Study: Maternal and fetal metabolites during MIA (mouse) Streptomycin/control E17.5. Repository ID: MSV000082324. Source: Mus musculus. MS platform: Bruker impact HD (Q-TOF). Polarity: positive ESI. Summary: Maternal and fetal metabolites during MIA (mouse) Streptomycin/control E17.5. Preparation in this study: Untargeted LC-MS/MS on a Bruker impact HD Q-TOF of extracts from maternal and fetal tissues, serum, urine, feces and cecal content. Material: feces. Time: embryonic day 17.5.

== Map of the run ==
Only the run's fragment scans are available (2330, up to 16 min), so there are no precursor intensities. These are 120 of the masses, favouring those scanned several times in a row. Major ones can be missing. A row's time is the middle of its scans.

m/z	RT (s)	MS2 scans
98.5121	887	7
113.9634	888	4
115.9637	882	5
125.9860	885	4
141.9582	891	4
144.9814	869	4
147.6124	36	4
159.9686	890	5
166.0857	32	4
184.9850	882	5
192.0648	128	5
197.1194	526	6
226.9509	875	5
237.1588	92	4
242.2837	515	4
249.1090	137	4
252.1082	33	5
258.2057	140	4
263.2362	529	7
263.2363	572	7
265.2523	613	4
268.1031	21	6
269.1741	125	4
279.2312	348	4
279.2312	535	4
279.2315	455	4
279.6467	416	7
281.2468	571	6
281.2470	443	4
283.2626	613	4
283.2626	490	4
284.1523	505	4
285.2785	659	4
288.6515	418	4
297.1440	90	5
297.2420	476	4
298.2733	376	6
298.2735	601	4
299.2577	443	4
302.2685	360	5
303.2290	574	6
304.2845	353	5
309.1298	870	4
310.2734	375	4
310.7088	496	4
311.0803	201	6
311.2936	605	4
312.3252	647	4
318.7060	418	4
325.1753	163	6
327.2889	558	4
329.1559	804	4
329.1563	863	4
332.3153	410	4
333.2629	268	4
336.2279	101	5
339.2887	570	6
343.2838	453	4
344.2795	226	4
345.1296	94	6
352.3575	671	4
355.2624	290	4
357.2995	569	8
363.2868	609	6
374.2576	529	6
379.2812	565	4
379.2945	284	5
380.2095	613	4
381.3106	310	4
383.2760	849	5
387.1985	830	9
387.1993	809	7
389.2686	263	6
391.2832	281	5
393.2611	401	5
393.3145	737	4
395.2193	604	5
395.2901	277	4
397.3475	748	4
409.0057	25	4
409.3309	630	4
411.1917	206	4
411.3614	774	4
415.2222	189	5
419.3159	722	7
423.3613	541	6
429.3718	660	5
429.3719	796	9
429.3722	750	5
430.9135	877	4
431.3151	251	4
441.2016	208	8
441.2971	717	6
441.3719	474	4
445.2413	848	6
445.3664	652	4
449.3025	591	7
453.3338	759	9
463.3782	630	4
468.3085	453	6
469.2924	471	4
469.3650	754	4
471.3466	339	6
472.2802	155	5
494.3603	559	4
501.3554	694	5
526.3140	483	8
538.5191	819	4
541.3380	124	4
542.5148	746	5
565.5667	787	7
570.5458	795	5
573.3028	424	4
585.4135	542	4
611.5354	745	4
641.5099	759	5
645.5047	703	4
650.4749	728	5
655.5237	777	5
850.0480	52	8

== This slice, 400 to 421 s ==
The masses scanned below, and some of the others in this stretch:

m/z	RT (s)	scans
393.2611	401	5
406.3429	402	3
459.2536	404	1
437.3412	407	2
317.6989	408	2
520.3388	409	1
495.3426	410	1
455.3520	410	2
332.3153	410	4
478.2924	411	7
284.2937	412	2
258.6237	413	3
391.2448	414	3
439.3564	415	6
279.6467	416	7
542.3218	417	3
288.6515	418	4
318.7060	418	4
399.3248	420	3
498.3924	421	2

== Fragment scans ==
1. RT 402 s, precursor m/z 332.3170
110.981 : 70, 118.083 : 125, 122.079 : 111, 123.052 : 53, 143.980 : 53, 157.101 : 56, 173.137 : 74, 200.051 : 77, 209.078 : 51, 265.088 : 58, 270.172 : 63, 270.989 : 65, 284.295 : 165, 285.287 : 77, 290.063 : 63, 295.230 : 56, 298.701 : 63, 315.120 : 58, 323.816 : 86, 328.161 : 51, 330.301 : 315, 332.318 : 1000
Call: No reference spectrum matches. Formula: undetermined.

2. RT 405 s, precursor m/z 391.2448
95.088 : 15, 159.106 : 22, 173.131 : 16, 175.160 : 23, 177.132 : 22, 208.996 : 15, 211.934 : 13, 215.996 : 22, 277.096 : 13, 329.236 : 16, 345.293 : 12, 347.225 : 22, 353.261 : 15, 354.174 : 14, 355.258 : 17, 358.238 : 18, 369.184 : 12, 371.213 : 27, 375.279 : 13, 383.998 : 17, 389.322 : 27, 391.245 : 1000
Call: Tentative composition C21H36NaO5+. Another ion of the same compound would help confirm this.

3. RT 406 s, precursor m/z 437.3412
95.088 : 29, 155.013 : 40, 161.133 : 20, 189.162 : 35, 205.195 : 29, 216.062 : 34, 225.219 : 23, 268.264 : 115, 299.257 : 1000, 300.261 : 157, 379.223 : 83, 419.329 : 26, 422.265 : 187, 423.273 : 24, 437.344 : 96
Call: Ion formula C30H45O2+; adduct and structure open. This scan alone may not settle the call. Some main peaks are unassigned, so the spectrum may be mixed.

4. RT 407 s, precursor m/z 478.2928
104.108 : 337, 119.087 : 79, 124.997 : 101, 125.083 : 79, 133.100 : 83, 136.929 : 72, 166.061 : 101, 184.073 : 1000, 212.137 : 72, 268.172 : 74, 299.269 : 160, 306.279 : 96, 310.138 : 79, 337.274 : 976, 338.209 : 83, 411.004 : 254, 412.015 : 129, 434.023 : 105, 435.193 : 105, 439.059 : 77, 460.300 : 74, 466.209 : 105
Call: Tentative composition C23H45NO7P+.
Assigned peaks: 338.209 C15H33NO5P+ | 337.274 C21H37O3+ | 306.279 C20H36NO+ | 184.073 C5H15NO4P+ | 166.061 C5H13NO3P+

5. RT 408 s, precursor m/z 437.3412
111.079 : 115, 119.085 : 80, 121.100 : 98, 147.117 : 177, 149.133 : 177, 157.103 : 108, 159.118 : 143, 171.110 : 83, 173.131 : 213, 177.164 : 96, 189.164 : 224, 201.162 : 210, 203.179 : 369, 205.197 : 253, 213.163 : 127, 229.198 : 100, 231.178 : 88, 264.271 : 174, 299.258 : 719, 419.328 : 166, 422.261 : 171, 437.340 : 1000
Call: Ion formula C30H45O2+; adduct and structure open.

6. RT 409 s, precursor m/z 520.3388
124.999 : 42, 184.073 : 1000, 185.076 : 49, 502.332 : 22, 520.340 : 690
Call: Probably LPC 18:2, C26H50NO7P, as [M+H]+.
Assigned peaks: 520.340 precursor | 184.073 C5H15NO4P+ | 124.999 C2H6O4P+

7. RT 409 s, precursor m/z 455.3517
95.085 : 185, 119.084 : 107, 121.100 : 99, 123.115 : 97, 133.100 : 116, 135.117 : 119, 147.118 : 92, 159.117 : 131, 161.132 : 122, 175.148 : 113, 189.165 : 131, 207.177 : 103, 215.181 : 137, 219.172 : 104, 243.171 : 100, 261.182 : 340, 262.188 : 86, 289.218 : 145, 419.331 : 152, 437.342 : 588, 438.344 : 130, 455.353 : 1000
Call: Ion formula C30H47O3+; adduct and structure open. This scan alone may not settle the call.
Assigned peaks: 455.353 precursor | 437.342 C30H45O2+ (H2O lost) | 419.331 C30H43O+ (2 H2O lost) | 175.148 C13H19+ | 161.132 C12H17+ | 159.117 C12H15+ | 135.117 C10H15+ | 133.100 C10H13+ | 121.100 C9H13+ | 119.084 C9H11+ | 95.085 C7H11+
Ranked candidates for C30H46O3 [M+H]+: 0.29 Betulonic acid, C=C(C)C1CCC2(C(=O)O)CCC3(C)C(CCC4C5(C)CCC(=O)C(C)(C)C5CCC43C)C12 | 0.03 3-Hydroxy-11-ursen-28,13-olide, CC1CCC23CCC4(C)C5(C)CCC6C(C)(C)C(O)CCC6(C)C5C=CC4(OC2=O)C3C1C | 0.68 something else

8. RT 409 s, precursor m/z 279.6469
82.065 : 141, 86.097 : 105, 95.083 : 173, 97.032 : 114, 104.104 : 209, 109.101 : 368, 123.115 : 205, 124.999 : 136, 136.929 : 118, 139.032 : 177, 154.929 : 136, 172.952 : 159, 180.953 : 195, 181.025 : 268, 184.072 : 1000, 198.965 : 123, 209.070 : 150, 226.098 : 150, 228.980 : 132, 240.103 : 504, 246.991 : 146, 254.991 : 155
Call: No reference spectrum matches. Formula: undetermined.

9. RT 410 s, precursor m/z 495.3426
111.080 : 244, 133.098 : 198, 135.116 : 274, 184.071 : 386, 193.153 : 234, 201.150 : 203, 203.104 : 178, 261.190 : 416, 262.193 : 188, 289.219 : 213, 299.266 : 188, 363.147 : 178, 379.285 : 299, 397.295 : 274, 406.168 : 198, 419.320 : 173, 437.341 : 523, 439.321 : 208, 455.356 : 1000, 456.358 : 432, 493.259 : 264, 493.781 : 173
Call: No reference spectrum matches. Formula: undetermined. Small ions: 135.116 C10H15+, 111.080 C7H11O+.

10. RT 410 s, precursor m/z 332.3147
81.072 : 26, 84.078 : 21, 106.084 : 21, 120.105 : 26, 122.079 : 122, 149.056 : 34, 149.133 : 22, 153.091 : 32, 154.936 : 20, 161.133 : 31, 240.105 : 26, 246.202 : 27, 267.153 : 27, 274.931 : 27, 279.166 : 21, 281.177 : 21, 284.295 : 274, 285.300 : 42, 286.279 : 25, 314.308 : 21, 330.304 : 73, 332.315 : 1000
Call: Tentative composition C19H42NO3+.

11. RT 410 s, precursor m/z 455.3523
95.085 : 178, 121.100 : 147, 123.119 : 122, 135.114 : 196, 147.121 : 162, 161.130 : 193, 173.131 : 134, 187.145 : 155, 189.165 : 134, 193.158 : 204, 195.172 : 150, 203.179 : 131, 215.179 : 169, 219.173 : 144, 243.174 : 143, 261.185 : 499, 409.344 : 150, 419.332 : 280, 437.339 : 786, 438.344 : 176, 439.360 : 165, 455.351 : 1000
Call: Likely formula C30H46O3 ([M+H]+, ion C30H47O3+).
Assigned peaks: 455.351 precursor | 437.339 C30H45O2+ (H2O lost) | 419.332 C30H43O+ (2 H2O lost) | 409.344 C29H45O+ (CH2O2 lost) | 261.185 C17H25O2+ | 243.174 C17H23O+ | 219.173 C15H23O+ | 215.179 C16H23+ | 203.179 C15H23+ | 193.158 C13H21O+ | 121.100 C9H13+ | 95.085 C7H11+

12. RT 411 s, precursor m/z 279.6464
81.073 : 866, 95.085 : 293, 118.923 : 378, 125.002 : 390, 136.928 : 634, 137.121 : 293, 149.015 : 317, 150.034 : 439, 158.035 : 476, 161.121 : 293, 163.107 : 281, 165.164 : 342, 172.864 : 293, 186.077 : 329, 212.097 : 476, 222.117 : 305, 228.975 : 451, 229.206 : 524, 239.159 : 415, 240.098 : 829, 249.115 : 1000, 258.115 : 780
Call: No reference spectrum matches. Formula: undetermined.

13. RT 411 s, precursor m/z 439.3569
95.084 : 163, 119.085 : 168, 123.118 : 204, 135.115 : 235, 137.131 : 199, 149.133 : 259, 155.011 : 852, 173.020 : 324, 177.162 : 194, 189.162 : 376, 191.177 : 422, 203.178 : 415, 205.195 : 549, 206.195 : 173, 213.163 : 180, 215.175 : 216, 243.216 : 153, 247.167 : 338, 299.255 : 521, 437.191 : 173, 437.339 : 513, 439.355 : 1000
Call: Ion formula C30H47O2+; adduct and structure open.

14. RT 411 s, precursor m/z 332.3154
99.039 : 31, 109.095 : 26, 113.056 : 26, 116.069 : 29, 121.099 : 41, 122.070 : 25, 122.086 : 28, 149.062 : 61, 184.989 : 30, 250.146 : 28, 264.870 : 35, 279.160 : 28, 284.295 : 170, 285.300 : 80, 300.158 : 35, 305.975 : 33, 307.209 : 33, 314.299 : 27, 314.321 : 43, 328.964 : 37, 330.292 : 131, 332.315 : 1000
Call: Ion formula C19H42NO3+; adduct and structure open.

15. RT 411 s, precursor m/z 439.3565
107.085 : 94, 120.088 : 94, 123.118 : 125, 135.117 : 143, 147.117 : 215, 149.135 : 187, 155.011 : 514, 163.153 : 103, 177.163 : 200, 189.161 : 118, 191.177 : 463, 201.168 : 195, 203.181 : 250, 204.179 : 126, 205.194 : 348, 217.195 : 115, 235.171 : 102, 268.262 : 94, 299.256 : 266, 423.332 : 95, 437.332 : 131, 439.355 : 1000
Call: Ion formula C30H47O2+; adduct and structure open.

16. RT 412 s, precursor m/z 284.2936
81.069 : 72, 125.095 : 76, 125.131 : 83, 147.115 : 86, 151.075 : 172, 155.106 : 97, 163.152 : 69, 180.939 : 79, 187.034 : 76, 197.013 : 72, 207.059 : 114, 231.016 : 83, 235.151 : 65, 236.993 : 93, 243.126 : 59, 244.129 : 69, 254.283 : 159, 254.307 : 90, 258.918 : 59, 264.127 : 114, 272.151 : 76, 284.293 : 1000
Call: Tentative composition C18H38NO+.

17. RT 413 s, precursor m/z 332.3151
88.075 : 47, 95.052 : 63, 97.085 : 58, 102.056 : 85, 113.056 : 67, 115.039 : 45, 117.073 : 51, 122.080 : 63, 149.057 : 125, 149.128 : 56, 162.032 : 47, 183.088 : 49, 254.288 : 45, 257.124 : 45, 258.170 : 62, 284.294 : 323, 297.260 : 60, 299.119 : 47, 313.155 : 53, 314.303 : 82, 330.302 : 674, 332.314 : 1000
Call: Tentative composition C19H42NO3+.

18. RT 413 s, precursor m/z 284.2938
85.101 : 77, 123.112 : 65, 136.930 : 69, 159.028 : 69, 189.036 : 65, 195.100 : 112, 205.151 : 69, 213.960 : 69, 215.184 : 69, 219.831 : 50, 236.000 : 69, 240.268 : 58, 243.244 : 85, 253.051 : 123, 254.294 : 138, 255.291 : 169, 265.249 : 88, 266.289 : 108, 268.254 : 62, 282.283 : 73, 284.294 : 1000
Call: Ion formula C18H38NO+; adduct and structure open.

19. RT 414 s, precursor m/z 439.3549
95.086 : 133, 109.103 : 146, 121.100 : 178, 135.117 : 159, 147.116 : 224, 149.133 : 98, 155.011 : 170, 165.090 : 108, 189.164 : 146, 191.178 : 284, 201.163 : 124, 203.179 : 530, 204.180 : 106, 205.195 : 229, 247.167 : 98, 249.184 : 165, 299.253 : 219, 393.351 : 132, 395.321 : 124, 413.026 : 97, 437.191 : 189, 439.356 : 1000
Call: Tentative composition C30H47O2+.

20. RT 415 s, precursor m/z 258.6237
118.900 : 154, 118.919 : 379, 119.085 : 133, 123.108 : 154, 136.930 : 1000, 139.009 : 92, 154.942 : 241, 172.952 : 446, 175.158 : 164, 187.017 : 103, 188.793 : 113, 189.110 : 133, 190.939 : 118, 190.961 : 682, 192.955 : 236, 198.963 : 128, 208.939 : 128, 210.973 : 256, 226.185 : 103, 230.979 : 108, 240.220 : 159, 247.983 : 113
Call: Likely inorganic or metal-containing ion.

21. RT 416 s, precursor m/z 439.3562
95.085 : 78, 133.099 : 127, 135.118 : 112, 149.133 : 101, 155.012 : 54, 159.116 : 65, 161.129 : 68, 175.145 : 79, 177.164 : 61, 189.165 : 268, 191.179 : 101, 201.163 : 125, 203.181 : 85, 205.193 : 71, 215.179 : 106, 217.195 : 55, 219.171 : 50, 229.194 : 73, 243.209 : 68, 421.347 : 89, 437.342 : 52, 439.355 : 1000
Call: Ion formula C30H47O2+; adduct and structure open.

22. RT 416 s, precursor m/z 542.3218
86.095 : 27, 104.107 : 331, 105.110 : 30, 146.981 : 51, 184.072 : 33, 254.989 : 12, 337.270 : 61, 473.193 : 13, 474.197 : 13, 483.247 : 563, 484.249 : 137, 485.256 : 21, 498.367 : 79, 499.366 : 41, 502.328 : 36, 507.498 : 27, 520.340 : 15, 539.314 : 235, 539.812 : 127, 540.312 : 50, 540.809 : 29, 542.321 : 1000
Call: Likely formula C26H50NO7P ([M+Na]+, ion C26H50NNaO7P+). Class: Glycerophospholipids.
Assigned peaks: 542.321 precursor | 502.328 C26H49NO6P+ (HNaO lost) | 483.247 C23H41NaO7P+ (C3H9N lost) | 337.270 C19H38NaO3+ | 146.981 C2H5NaO4P+ | 104.107 C5H14NO+ | 86.095 C5H12N+

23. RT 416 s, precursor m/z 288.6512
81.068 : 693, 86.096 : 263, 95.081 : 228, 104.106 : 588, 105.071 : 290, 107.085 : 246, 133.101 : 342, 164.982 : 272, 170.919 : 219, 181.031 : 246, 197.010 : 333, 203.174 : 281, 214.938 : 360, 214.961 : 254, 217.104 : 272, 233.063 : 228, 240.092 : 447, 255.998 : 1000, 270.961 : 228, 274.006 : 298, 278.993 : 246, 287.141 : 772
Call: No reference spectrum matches. Formula: undetermined. Small ions: 86.096 C5H12N+.

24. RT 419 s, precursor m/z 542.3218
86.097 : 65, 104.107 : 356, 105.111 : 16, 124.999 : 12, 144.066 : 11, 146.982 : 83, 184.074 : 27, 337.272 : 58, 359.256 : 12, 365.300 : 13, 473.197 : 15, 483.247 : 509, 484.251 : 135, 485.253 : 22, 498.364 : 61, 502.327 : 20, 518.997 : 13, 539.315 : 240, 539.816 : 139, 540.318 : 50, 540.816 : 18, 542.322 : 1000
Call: Probably LPC 18:2, C26H50NO7P, as [M+Na]+.
Assigned peaks: 542.322 precursor | 483.247 C23H41NaO7P+ (C3H9N lost) | 337.272 C21H37O3+ | 146.982 C2H5NaO4P+ | 104.107 C5H14NO+ | 86.097 C5H12N+

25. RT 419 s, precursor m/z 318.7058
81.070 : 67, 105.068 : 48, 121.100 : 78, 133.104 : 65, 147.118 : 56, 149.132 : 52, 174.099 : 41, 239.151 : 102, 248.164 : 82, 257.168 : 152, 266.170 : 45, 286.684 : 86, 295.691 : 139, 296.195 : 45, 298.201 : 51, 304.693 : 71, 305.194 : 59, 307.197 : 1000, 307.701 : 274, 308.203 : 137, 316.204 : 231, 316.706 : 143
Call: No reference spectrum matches. Formula: undetermined. Small ions: 81.070 C6H9+.

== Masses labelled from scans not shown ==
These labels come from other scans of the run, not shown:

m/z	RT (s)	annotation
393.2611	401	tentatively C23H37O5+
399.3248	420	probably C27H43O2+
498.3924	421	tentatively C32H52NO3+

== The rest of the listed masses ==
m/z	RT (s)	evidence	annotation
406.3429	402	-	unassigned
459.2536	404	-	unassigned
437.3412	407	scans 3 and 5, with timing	probably [M+H-H2O]+ of the molecule that gives 455.3520 (C30H46O3)
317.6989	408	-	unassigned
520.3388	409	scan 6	likely LPC 18:2, C26H50NO7P [M+H]+
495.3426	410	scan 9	unassigned
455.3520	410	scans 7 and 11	probably C30H46O3 [M+H]+
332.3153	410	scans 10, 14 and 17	tentatively C19H42NO3+
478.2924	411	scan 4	tentatively C23H45NO7P+
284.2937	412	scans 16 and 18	tentatively C18H38NO+
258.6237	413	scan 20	probably an inorganic or metal-containing ion
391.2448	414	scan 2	tentatively C21H36NaO5+
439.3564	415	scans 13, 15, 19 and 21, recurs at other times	probably C30H47O2+ (perhaps background, or a peak's tail)
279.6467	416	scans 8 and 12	unassigned
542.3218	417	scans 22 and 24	likely LPC 18:2, C26H50NO7P [M+Na]+
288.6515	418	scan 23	unassigned
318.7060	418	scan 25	unassigned

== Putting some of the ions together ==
- At 410 s, 2 masses probably come from one molecule, C30H46O3: 455.3520 [M+H]+ and 437.3412 [M+H-H2O]+.